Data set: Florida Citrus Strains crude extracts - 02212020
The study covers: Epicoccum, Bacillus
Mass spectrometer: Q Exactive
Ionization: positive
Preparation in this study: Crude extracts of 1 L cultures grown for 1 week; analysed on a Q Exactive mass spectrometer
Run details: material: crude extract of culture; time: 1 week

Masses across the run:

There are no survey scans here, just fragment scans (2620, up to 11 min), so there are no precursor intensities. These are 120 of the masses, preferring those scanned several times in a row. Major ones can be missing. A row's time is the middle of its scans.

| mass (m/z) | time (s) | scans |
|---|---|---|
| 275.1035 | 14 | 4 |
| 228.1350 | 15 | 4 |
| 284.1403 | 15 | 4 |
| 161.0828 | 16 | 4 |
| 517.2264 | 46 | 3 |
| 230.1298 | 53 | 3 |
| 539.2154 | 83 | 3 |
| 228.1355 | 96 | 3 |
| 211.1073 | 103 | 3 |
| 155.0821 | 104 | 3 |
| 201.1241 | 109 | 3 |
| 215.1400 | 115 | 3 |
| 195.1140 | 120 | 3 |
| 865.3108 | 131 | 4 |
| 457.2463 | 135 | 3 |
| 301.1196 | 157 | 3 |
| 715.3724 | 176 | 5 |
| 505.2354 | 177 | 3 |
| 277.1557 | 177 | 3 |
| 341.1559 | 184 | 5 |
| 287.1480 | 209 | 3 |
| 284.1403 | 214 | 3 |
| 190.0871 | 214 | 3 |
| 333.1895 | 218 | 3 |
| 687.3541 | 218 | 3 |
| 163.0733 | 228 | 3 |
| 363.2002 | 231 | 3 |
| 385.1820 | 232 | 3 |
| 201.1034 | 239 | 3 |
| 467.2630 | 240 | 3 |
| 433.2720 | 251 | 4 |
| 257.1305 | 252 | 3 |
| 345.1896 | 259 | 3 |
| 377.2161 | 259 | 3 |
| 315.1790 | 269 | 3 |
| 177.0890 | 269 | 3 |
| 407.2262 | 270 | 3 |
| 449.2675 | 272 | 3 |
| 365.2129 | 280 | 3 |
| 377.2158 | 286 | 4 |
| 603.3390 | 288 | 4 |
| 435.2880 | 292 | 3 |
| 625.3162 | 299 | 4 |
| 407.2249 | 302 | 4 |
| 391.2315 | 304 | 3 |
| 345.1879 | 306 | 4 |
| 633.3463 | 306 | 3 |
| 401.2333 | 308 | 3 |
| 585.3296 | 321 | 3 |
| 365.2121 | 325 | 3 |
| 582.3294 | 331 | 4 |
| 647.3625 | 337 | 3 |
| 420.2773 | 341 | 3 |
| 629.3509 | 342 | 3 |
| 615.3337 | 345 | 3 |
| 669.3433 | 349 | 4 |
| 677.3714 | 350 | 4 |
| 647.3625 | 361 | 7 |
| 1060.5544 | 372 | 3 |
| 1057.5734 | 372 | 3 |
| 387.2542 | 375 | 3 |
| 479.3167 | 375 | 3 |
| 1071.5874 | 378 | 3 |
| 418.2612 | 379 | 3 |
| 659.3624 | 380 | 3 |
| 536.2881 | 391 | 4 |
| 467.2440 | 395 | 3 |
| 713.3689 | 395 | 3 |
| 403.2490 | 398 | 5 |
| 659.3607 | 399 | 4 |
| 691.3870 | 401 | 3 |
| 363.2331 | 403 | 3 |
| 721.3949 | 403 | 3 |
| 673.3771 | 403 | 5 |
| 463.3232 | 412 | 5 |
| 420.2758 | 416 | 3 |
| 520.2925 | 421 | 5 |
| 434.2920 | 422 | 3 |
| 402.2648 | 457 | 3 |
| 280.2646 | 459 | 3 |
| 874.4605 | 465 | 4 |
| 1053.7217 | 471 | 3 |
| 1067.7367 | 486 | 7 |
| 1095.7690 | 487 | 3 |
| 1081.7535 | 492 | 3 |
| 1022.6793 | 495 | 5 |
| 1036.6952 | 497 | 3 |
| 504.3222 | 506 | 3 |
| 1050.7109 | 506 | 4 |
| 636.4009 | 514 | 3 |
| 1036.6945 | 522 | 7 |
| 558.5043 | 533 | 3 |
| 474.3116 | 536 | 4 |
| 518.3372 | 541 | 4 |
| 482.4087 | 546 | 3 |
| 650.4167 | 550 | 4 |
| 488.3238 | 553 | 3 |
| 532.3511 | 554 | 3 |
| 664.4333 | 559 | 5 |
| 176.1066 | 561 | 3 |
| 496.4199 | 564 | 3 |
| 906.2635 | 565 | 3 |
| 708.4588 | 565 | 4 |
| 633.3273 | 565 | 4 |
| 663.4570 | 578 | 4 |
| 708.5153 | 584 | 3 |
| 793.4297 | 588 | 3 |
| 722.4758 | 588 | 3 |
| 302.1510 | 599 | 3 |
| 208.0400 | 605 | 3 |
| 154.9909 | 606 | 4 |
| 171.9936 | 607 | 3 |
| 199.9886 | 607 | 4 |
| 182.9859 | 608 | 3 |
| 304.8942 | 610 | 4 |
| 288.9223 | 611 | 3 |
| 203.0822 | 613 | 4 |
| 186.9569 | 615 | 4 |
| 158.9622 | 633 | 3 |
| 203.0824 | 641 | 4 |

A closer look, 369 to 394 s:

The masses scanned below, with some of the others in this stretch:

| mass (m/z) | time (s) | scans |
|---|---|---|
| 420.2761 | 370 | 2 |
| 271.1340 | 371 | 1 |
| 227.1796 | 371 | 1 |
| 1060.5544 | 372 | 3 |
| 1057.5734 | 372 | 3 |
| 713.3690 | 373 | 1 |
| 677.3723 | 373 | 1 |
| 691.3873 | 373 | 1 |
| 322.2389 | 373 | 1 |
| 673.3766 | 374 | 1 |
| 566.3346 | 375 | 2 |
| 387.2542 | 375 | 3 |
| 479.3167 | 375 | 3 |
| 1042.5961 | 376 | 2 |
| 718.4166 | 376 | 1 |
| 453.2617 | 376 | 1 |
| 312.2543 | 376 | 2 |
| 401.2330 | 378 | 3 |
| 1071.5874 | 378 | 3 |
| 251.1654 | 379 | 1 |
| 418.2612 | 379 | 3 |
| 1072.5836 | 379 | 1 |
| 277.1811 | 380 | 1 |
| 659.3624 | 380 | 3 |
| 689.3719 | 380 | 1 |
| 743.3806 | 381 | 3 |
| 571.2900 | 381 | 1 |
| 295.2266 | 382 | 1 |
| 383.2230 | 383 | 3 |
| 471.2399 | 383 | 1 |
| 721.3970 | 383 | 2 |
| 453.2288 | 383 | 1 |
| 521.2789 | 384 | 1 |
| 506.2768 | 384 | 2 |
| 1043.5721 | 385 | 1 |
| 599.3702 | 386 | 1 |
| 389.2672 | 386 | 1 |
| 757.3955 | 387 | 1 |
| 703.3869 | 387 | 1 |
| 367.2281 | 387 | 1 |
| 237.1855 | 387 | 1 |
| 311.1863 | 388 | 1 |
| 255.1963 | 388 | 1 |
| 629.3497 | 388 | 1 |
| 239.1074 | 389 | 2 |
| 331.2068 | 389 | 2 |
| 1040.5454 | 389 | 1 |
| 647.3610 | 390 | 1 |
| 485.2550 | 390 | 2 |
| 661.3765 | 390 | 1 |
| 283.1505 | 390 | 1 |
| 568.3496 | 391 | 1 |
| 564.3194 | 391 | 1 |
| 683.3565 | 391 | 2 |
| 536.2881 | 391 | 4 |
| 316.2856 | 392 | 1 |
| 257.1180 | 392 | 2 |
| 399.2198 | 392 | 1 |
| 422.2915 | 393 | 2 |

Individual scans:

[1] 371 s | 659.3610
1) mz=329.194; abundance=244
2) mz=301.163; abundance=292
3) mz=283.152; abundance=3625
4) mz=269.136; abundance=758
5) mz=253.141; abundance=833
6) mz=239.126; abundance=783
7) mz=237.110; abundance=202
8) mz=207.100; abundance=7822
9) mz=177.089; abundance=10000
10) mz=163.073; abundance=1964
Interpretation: Formula candidates: C35H56NaO8S+ 0.42. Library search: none.

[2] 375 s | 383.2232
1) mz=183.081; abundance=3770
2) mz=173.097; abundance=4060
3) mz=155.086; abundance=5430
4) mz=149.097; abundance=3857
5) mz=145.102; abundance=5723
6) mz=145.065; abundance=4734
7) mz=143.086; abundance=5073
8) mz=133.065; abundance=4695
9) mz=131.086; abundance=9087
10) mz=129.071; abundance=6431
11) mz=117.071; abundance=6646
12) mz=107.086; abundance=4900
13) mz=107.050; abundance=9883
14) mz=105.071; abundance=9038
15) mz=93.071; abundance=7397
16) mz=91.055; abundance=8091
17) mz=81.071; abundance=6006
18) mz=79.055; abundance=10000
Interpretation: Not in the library, but it fragments like Bufarenogin (CC12CCC(O)CC1CCC1C2C(=O)C(O)C2(C)C(c3ccc(=O)oc3)CCC12O) offset by -34.0055 = -H2O2. 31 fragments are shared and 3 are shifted. Ion C24H31O4+, neutral C24H30O4. The link is tentative.
Peak assignments:
- 79.055 = C6H7+
- 81.071 = C6H9+
- 91.055 = C7H7+
- 93.071 = C7H9+
- 105.071 = C8H9+
- 107.050 = C7H7O+
- 107.086 = C8H11+
- 117.071 = C9H9+
- 129.071 = C10H9+
- 131.086 = C10H11+
- 133.065 = C9H9O+
- 143.086 = C11H11+
- 145.065 = C10H9O+
- 145.102 = C11H13+
- 149.097 = C10H13O+
- 155.086 = C12H11+
- 173.097 = C12H13O+

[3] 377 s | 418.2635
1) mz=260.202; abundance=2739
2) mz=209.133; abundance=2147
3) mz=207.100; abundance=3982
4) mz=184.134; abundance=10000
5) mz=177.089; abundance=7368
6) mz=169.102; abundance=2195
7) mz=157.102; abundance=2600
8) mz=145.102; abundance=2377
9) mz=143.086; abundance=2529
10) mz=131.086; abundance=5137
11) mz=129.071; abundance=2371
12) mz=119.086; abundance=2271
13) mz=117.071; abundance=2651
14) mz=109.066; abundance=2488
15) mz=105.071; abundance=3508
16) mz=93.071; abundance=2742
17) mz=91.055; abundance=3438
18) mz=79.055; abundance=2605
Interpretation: Fragments with one fitting formula: 169.102 C13H13+, 157.102 C12H13+, 145.102 C11H13+, 143.086 C11H11+, 131.086 C10H11+, 129.071 C10H9+, 119.086 C9H11+, 117.071 C9H9+, 109.066 C7H9O+, 105.071 C8H9+, 93.071 C7H9+, 91.055 C7H7+, 79.055 C6H7+. Possible markers: 91.055 (benzyl or tropylium). No formula scored well. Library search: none.

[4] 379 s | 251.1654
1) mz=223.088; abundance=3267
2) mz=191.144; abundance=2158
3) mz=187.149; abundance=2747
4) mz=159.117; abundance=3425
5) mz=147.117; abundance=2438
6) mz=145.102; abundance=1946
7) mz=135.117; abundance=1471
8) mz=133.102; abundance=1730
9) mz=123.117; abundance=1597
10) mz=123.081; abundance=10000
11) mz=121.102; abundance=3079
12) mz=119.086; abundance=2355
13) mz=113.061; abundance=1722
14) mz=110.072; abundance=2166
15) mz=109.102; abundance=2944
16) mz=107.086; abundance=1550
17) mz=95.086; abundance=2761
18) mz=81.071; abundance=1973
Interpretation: Ion C15H23O3+, likely [M+H]+ of C15H22O3; structure open.
Peak assignments:
- 81.071 = C6H9+
- 95.086 = C7H11+
- 107.086 = C8H11+
- 109.102 = C8H13+
- 113.061 = C6H9O2+
- 119.086 = C9H11+
- 121.102 = C9H13+
- 123.081 = C8H11O+
- 123.117 = C9H15+
- 133.102 = C10H13+
- 135.117 = C10H15+
- 145.102 = C11H13+
- 147.117 = C11H15+
- 159.117 = C12H15+ (C3H8O3 lost)
- 187.149 = C14H19+ (CH2O2 + H2O lost)
- 191.144 = C13H19O+ (C2H4O2 lost)

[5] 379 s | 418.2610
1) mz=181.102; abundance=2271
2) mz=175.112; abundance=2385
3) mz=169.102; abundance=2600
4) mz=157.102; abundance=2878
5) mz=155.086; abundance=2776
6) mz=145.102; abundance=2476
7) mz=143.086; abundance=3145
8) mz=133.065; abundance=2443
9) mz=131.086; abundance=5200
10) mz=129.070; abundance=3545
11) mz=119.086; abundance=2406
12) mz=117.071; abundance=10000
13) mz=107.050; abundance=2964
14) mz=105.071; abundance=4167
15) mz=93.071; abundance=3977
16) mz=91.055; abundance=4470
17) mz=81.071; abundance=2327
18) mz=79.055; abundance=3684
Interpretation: The ion is C24H36NO5+.
Peak assignments:
- 79.055 = C6H7+
- 81.071 = C6H9+
- 91.055 = C7H7+
- 93.071 = C7H9+
- 105.071 = C8H9+
- 107.050 = C7H7O+
- 117.071 = C9H9+
- 119.086 = C9H11+
- 129.070 = C10H9+
- 131.086 = C10H11+
- 133.065 = C9H9O+
- 143.086 = C11H11+
- 145.102 = C11H13+
- 155.086 = C12H11+
- 157.102 = C12H13+
- 169.102 = C13H13+
- 175.112 = C12H15O+
- 181.102 = C14H13+

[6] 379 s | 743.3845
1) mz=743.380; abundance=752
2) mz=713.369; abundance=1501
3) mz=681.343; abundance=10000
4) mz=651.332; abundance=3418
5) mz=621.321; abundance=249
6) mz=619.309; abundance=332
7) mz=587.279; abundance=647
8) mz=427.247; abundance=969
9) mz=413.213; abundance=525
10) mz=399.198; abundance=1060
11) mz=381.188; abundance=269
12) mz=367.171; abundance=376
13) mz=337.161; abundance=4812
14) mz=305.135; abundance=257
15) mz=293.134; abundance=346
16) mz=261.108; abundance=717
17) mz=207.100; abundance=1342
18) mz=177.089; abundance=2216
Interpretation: Best formula C38H47FN10O5 as [M+H]+; not identified further.
Peak assignments:
- 177.089 = C7H9N6+
- 207.100 = C8H11N6O+
- 713.369 = C37H46FN10O4+ (CH2O lost)
- 743.380 = C38H48FN10O5+ (precursor)

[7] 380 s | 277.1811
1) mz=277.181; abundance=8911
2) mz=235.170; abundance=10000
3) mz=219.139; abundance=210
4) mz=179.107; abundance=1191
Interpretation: The ion is C17H25O3+.
Peak assignments:
- 179.107 = C11H15O2+ (C6H10O lost)
- 235.170 = C15H23O2+ (C2H2O lost)
- 277.181 = C17H25O3+ (precursor)

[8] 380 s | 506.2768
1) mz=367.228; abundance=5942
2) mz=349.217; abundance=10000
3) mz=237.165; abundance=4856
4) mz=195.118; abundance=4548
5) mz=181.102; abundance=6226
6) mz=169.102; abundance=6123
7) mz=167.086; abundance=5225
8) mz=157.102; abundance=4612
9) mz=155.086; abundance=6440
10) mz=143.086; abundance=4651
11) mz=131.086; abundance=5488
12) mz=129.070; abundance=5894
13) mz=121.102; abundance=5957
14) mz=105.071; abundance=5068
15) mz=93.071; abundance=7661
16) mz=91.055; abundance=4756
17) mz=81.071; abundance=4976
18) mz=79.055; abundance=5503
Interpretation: [M+NH4]+ of C27H36O8; best candidate, uncertain: 7-o-malonyl macrolactin A, CC1CCCC=CC=CC(O)CC(O)CC=CC=CC(OC(=O)CC(=O)O)CC=CC=CC(=O)O1.
Possible structures for C27H36O8 [M+NH4]+ (probability):
- 7-o-malonyl macrolactin A, CC1CCCC=CC=CC(O)CC(O)CC=CC=CC(OC(=O)CC(=O)O)CC=CC=CC(=O)O1 (0.59)
- not listed (0.41)
Peak assignments:
- 79.055 = C6H7+
- 81.071 = C6H9+
- 91.055 = C7H7+
- 93.071 = C7H9+
- 105.071 = C8H9+
- 121.102 = C9H13+
- 129.070 = C10H9+
- 131.086 = C10H11+
- 143.086 = C11H11+
- 155.086 = C12H11+
- 157.102 = C12H13+
- 167.086 = C13H11+
- 169.102 = C13H13+
- 181.102 = C14H13+
- 195.118 = C15H15+
- 237.165 = C18H21+
- 349.217 = C24H29O2+
- 367.228 = C24H31O3+

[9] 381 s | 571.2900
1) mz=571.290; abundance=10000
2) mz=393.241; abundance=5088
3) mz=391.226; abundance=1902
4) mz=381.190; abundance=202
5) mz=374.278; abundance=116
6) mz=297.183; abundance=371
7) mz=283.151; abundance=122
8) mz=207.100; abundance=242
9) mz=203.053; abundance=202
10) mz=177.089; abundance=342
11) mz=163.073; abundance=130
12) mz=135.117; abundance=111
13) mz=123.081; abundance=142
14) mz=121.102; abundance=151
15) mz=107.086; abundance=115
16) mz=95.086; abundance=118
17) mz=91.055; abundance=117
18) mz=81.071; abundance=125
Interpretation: The ion is C30H44NaO9+.
Peak assignments:
- 177.089 = C9H14NaO2+
- 207.100 = C10H16NaO3+
- 297.183 = C18H26NaO2+
- 391.226 = C24H32NaO3+
- 393.241 = C24H34NaO3+
- 571.290 = C30H44NaO9+ (precursor)

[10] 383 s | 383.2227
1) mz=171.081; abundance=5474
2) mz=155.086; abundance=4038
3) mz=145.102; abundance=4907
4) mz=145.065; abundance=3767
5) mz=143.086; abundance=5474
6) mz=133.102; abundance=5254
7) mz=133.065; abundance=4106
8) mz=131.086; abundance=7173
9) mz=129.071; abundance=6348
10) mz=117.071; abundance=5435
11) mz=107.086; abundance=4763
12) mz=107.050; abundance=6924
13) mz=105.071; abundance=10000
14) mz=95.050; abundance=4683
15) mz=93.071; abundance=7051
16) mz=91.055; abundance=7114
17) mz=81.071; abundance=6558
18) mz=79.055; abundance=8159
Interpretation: Level 3: related to the [M+H]+ ion of Bufarenogin, CC12CCC(O)CC1CCC1C2C(=O)C(O)C2(C)C(c3ccc(=O)oc3)CCC12O, with -H2O2 (-34.0055 Da). 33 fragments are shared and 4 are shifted. That gives C24H30O4 ([M+H]+). Probably H2O2 fewer; the site is not known. Treat the relationship as a lead only.
Peak assignments:
- 79.055 = C6H7+
- 81.071 = C6H9+
- 91.055 = C7H7+
- 93.071 = C7H9+
- 95.050 = C6H7O+
- 105.071 = C8H9+
- 107.050 = C7H7O+
- 107.086 = C8H11+
- 117.071 = C9H9+
- 129.071 = C10H9+
- 131.086 = C10H11+
- 133.065 = C9H9O+
- 133.102 = C10H13+
- 143.086 = C11H11+
- 145.065 = C10H9O+
- 145.102 = C11H13+
- 155.086 = C12H11+
- 171.081 = C12H11O+

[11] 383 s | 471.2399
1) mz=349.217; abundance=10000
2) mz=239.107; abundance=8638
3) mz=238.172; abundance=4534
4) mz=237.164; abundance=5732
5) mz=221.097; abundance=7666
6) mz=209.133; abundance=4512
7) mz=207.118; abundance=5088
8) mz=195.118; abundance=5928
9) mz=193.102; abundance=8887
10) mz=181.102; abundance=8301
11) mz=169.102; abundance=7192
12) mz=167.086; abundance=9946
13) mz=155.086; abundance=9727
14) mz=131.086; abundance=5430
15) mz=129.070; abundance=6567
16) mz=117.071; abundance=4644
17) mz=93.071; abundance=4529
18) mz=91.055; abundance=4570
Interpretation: Elutes with scan 8, and the two masses fit one molecule, C27H36O8, as [M+NH4]+ there and [M+H-H2O]+ here. That would make the ion C27H35O7+.
Peak assignments:
- 91.055 = C7H7+
- 93.071 = C7H9+
- 117.071 = C9H9+
- 129.070 = C10H9+
- 131.086 = C10H11+
- 155.086 = C12H11+
- 167.086 = C13H11+
- 169.102 = C13H13+
- 181.102 = C14H13+
- 193.102 = C15H13+
- 195.118 = C15H15+
- 207.118 = C16H15+
- 209.133 = C16H17+
- 221.097 = C16H13O+
- 237.164 = C18H21+
- 238.172 = C18H22+•
- 239.107 = C16H15O2+
- 349.217 = C24H29O2+

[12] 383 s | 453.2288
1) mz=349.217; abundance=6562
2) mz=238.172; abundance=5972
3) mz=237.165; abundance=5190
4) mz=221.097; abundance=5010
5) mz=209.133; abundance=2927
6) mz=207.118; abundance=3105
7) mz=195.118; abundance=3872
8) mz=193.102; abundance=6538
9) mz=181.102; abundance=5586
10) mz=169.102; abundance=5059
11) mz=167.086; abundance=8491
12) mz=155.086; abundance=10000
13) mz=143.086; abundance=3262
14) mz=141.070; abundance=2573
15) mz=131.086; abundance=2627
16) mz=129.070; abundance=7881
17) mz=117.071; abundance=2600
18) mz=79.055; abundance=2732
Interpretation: Elutes with scan 8, and together they fit one molecule, C27H36O8, as [M+NH4]+ there and [M+H-2H2O]+ here. The ion is then C27H33O6+.
Possible structures for C27H36O8 [M+H-2H2O]+ (probability):
- 7-o-malonyl macrolactin A, CC1CCCC=CC=CC(O)CC(O)CC=CC=CC(OC(=O)CC(=O)O)CC=CC=CC(=O)O1 (0.35)
- not listed (0.65)
Peak assignments:
- 79.055 = C6H7+
- 117.071 = C9H9+
- 129.070 = C10H9+
- 131.086 = C10H11+
- 141.070 = C11H9+
- 143.086 = C11H11+
- 155.086 = C12H11+
- 167.086 = C13H11+
- 169.102 = C13H13+
- 181.102 = C14H13+
- 193.102 = C15H13+
- 195.118 = C15H15+
- 207.118 = C16H15+
- 209.133 = C16H17+
- 221.097 = C16H13O+
- 237.165 = C18H21+
- 238.172 = C18H22+•
- 349.217 = C24H29O2+

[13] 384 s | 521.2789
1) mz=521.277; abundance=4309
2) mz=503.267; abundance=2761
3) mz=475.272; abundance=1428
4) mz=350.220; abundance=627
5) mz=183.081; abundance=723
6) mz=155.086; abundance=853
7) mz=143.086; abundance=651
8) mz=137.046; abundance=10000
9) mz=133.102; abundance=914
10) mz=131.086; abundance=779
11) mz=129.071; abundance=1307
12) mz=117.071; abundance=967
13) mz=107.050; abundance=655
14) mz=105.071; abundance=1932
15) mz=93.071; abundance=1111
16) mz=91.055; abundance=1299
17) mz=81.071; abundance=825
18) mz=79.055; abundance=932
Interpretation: Fragments with one fitting formula: 155.086 C12H11+, 143.086 C11H11+, 137.046 C5H5N4O+, 133.102 C10H13+, 131.086 C10H11+, 129.071 C10H9+, 117.071 C9H9+, 107.050 C7H7O+, 105.071 C8H9+, 93.071 C7H9+, 91.055 C7H7+, 81.071 C6H9+, 79.055 C6H7+. Formula candidates: C29H37N4O5+ 0.19. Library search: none.

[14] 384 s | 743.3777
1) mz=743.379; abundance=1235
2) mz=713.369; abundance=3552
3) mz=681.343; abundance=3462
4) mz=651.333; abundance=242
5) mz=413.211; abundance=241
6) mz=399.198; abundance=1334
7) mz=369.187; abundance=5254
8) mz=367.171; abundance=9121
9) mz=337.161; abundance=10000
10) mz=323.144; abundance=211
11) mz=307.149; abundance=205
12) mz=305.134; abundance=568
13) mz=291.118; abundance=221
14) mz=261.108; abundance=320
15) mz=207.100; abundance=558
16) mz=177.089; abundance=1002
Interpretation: Mass differences fit CH2O to 713.369. Formula candidates: C42H56NaO10+ 0.12. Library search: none.

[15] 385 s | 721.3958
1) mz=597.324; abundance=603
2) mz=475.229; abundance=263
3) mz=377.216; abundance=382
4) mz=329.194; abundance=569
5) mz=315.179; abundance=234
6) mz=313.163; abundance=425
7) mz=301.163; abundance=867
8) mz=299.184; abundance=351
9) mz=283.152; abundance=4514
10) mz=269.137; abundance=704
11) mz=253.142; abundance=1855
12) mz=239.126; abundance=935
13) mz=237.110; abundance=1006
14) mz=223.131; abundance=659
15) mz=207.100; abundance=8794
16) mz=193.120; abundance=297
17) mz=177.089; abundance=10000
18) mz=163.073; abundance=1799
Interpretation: Formula candidates: C40H58NaO10+ 0.27. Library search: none.

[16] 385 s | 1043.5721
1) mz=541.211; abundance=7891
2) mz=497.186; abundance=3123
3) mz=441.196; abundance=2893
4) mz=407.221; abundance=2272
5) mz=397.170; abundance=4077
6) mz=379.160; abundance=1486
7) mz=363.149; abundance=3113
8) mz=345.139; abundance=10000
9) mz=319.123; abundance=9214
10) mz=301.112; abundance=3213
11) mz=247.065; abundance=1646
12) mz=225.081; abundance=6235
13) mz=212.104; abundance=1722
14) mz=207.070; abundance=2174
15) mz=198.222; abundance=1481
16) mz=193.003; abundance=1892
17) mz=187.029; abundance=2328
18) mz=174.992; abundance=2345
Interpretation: No formula scored well. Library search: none.

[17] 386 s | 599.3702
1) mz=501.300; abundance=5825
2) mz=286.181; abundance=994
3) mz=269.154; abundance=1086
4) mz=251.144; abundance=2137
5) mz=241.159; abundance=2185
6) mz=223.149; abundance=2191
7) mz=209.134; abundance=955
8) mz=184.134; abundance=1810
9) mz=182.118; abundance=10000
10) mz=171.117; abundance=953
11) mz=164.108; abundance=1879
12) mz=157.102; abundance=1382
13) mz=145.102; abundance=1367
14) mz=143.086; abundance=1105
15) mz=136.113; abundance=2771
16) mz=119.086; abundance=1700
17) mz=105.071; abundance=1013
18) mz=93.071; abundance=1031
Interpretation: Best ion formula, uncertain: C34H51N2O7+.
Peak assignments:
- 93.071 = C7H9+
- 105.071 = C8H9+
- 119.086 = C9H11+
- 136.113 = C9H14N+
- 143.086 = C11H11+
- 145.102 = C11H13+
- 157.102 = C12H13+
- 164.108 = C10H14NO+
- 171.117 = C13H15+
- 182.118 = C10H16NO2+
- 184.134 = C10H18NO2+
- 209.134 = C16H17+
- 223.149 = C17H19+
- 241.159 = C17H21O+
- 251.144 = C18H19O+
- 269.154 = C18H21O2+
- 286.181 = C18H24NO2+
- 501.300 = C28H41N2O6+ (C6H10O lost)

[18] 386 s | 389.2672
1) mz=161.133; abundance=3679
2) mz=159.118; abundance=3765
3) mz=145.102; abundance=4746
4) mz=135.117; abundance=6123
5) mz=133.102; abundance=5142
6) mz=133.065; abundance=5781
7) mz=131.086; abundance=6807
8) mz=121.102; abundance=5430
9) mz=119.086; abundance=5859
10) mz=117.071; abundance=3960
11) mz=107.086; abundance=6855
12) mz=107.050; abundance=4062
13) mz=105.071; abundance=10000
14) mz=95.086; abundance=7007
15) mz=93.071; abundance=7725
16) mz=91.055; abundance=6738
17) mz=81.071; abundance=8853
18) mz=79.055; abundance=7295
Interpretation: Formula only (level 4): C22H38O4, [M+Na]+.
Peak assignments:
- 79.055 = C6H7+
- 81.071 = C6H9+
- 91.055 = C7H7+
- 93.071 = C7H9+
- 95.086 = C7H11+
- 105.071 = C8H9+
- 107.050 = C7H7O+
- 107.086 = C8H11+
- 117.071 = C9H9+
- 119.086 = C9H11+
- 121.102 = C9H13+
- 131.086 = C10H11+
- 133.065 = C9H9O+
- 133.102 = C10H13+
- 135.117 = C10H15+
- 145.102 = C11H13+
- 159.118 = C12H15+
- 161.133 = C12H17+

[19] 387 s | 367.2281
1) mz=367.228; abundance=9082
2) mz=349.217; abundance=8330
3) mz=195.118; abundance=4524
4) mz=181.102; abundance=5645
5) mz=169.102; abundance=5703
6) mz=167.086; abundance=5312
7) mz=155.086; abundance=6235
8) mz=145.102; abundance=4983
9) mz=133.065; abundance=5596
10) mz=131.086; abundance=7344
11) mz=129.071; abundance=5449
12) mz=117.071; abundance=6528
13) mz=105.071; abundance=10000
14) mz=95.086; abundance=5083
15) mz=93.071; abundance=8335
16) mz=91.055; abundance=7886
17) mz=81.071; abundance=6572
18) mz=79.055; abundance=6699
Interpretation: The ion is C24H31O3+.
Peak assignments:
- 79.055 = C6H7+
- 81.071 = C6H9+
- 91.055 = C7H7+
- 93.071 = C7H9+
- 95.086 = C7H11+
- 105.071 = C8H9+
- 117.071 = C9H9+
- 129.071 = C10H9+
- 131.086 = C10H11+
- 133.065 = C9H9O+
- 145.102 = C11H13+
- 155.086 = C12H11+
- 167.086 = C13H11+
- 169.102 = C13H13+
- 181.102 = C14H13+
- 195.118 = C15H15+
- 349.217 = C24H29O2+ (H2O lost)
- 367.228 = C24H31O3+ (precursor)

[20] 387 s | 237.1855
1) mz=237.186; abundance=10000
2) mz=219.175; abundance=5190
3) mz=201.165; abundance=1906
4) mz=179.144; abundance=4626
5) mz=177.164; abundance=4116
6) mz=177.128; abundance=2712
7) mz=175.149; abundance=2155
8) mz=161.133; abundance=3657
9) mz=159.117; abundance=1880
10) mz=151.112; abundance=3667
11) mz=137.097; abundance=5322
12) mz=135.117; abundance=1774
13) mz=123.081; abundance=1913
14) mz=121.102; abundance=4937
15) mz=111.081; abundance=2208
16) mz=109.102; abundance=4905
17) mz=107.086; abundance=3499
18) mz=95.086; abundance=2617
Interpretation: The ion is C15H25O2+. Likely class: Prenol lipids.
Peak assignments:
- 95.086 = C7H11+
- 107.086 = C8H11+
- 109.102 = C8H13+
- 111.081 = C7H11O+
- 121.102 = C9H13+
- 123.081 = C8H11O+
- 135.117 = C10H15+
- 137.097 = C9H13O+
- 151.112 = C10H15O+ (C5H10O lost)
- 159.117 = C12H15+
- 161.133 = C12H17+ (C3H8O2 lost)
- 175.149 = C13H19+ (C2H6O2 lost)
- 177.128 = C12H17O+ (C3H8O lost)
- 177.164 = C13H21+ (C2H4O2 lost)
- 179.144 = C12H19O+ (C3H6O lost)
- 201.165 = C15H21+ (2 H2O lost)
- 219.175 = C15H23O+ (H2O lost)
- 237.186 = C15H25O2+ (precursor)

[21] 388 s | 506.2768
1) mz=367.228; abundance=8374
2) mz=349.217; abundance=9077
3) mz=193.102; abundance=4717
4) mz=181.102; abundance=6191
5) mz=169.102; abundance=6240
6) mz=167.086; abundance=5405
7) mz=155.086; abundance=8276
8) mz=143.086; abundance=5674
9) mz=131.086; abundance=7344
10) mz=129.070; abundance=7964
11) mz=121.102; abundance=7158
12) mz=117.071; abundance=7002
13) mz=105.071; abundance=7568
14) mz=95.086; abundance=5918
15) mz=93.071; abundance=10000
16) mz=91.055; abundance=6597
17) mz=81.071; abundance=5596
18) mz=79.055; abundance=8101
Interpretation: [M+NH4]+ of C27H36O8; best candidate, uncertain: 7-o-malonyl macrolactin A, CC1CCCC=CC=CC(O)CC(O)CC=CC=CC(OC(=O)CC(=O)O)CC=CC=CC(=O)O1.
Possible structures for C27H36O8 [M+NH4]+ (probability):
- 7-o-malonyl macrolactin A, CC1CCCC=CC=CC(O)CC(O)CC=CC=CC(OC(=O)CC(=O)O)CC=CC=CC(=O)O1 (0.60)
- not listed (0.40)
Peak assignments:
- 79.055 = C6H7+
- 81.071 = C6H9+
- 91.055 = C7H7+
- 93.071 = C7H9+
- 95.086 = C7H11+
- 105.071 = C8H9+
- 117.071 = C9H9+
- 121.102 = C9H13+
- 129.070 = C10H9+
- 131.086 = C10H11+
- 143.086 = C11H11+
- 155.086 = C12H11+
- 167.086 = C13H11+
- 169.102 = C13H13+
- 181.102 = C14H13+
- 193.102 = C15H13+
- 349.217 = C24H29O2+
- 367.228 = C24H31O3+

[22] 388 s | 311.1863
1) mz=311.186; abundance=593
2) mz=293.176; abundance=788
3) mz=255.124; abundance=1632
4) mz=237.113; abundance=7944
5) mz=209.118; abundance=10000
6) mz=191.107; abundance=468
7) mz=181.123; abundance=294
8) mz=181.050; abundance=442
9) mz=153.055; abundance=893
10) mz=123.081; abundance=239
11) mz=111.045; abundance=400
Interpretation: Ion C17H27O5+, likely [M+H]+ of C17H26O5; structure open.
Peak assignments:
- 153.055 = C8H9O3+
- 181.050 = C9H9O4+
- 191.107 = C12H15O2+
- 209.118 = C12H17O3+
- 237.113 = C13H17O4+ (C4H10O lost)
- 255.124 = C13H19O5+ (C4H8 lost)
- 293.176 = C17H25O4+ (H2O lost)
- 311.186 = C17H27O5+ (precursor)

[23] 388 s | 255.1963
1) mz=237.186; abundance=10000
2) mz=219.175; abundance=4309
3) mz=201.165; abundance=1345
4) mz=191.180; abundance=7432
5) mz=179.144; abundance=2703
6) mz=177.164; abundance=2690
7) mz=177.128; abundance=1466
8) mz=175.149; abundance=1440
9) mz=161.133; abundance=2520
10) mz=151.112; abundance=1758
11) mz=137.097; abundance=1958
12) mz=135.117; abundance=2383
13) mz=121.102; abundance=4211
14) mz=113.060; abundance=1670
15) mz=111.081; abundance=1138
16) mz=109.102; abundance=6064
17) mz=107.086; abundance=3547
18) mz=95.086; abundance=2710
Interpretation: The ion is C15H27O3+.
Peak assignments:
- 95.086 = C7H11+
- 107.086 = C8H11+
- 109.102 = C8H13+
- 111.081 = C7H11O+
- 113.060 = C6H9O2+
- 121.102 = C9H13+
- 135.117 = C10H15+
- 137.097 = C9H13O+
- 151.112 = C10H15O+
- 161.133 = C12H17+
- 175.149 = C13H19+
- 177.128 = C12H17O+
- 177.164 = C13H21+ (C2H6O3 lost)
- 179.144 = C12H19O+ (C3H8O2 lost)
- 191.180 = C14H23+ (CH2O2 + H2O lost)
- 201.165 = C15H21+ (3 H2O lost)
- 219.175 = C15H23O+ (2 H2O lost)
- 237.186 = C15H25O2+ (H2O lost)

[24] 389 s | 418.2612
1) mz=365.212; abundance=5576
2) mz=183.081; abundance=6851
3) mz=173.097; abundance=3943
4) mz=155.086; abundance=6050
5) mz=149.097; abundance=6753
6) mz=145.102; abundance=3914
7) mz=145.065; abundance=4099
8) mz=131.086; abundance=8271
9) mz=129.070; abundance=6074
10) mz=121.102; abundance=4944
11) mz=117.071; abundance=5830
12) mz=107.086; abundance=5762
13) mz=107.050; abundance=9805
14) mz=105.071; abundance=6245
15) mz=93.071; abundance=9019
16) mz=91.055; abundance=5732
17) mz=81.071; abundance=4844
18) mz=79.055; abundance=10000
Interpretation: Ion C24H36NO5+, likely [M+NH4]+ of C24H32O5; structure open.
Peak assignments:
- 79.055 = C6H7+
- 81.071 = C6H9+
- 91.055 = C7H7+
- 93.071 = C7H9+
- 105.071 = C8H9+
- 107.050 = C7H7O+
- 107.086 = C8H11+
- 117.071 = C9H9+
- 121.102 = C9H13+
- 129.070 = C10H9+
- 131.086 = C10H11+
- 145.065 = C10H9O+
- 145.102 = C11H13+
- 149.097 = C10H13O+
- 155.086 = C12H11+
- 173.097 = C12H13O+
- 183.081 = C13H11O+
- 365.212 = C24H29O3+ (2 H2O + NH3 lost)

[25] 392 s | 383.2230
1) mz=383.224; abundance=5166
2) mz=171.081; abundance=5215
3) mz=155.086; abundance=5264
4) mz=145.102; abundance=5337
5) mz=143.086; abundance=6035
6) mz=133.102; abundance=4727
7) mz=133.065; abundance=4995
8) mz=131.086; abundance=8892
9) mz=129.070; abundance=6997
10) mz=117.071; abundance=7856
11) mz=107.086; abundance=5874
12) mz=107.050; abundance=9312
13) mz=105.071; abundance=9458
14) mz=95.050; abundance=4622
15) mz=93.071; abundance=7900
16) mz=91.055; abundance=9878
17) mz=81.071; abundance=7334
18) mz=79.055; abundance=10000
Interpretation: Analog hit: Bufarenogin | CC12CCC(O)CC1CCC1C2C(=O)C(O)C2(C)C(c3ccc(=O)oc3)CCC12O | [M+H]+ | delta -34.0055 | -H2O2. 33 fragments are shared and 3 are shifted. That gives C24H30O4 ([M+H]+). The formula is firmer than the structure.
Peak assignments:
- 79.055 = C6H7+
- 81.071 = C6H9+
- 91.055 = C7H7+
- 93.071 = C7H9+
- 95.050 = C6H7O+
- 105.071 = C8H9+
- 107.050 = C7H7O+
- 107.086 = C8H11+
- 117.071 = C9H9+
- 129.070 = C10H9+
- 131.086 = C10H11+
- 133.065 = C9H9O+
- 133.102 = C10H13+
- 143.086 = C11H11+
- 145.102 = C11H13+
- 155.086 = C12H11+
- 171.081 = C12H11O+
- 383.224 = C24H31O4+ (precursor)

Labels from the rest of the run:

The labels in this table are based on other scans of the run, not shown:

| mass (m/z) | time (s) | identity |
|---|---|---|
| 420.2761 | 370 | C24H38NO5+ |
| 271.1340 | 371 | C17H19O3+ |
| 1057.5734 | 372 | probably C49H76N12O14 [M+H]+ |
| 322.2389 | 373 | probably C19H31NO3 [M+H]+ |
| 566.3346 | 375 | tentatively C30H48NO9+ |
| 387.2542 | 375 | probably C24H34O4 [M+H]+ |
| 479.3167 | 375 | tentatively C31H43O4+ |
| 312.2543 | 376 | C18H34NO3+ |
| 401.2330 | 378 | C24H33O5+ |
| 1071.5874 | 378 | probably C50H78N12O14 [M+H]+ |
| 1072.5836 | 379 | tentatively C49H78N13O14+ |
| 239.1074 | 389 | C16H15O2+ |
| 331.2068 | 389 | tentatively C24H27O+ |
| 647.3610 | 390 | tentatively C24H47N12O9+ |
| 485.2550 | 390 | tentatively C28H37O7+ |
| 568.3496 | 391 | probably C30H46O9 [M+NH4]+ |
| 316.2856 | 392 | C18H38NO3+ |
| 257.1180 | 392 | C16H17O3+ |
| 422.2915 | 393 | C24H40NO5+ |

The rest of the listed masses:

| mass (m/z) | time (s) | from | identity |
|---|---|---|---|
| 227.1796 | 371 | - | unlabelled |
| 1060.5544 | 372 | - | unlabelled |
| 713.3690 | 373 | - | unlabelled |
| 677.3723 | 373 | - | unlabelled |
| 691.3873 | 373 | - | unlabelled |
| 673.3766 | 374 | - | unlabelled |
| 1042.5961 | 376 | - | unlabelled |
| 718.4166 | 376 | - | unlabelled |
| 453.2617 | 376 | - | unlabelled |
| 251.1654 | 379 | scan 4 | probably C15H22O3 [M+H]+ |
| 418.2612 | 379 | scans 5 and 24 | probably C24H32O5 [M+NH4]+ |
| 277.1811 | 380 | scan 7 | C17H25O3+ |
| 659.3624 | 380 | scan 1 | unlabelled |
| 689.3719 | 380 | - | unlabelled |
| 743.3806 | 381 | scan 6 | probably C38H47FN10O5 [M+H]+ |
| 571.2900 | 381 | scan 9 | C30H44NaO9+ |
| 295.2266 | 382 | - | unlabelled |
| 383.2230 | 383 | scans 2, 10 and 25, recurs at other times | probably C24H30O4 [M+H]+ (perhaps background, or a peak's tail) |
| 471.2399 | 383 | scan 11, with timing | probably [M+H-H2O]+ of the molecule that gives 506.2768 (tentatively 7-o-malonyl macrolactin A) |
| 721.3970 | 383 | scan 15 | unlabelled |
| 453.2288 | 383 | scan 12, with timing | probably [M+H-2H2O]+ of the molecule that gives 506.2768 (tentatively 7-o-malonyl macrolactin A) |
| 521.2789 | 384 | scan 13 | unlabelled |
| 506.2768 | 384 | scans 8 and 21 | tentatively 7-o-malonyl macrolactin A, C27H36O8 [M+NH4]+ |
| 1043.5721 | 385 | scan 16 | unlabelled |
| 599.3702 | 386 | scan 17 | tentatively C34H51N2O7+ |
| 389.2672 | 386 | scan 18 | probably C22H38O4 [M+Na]+ |
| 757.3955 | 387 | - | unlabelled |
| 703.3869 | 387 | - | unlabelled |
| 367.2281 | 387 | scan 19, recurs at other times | C24H31O3+ (perhaps background, or a peak's tail) |
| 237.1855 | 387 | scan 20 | C15H25O2+ |
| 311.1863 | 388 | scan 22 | probably C17H26O5 [M+H]+ |
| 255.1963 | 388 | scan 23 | C15H27O3+ |
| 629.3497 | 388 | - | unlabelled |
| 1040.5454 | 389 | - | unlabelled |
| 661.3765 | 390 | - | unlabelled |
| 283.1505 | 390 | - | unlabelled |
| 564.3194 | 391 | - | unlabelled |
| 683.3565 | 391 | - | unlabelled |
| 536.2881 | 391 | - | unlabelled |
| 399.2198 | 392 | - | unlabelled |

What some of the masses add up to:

- At 384 s, 3 masses probably come from one molecule, tentatively 7-o-malonyl macrolactin A (C27H36O8): 506.2768 [M+NH4]+, 471.2399 [M+H-H2O]+ and 453.2288 [M+H-2H2O]+.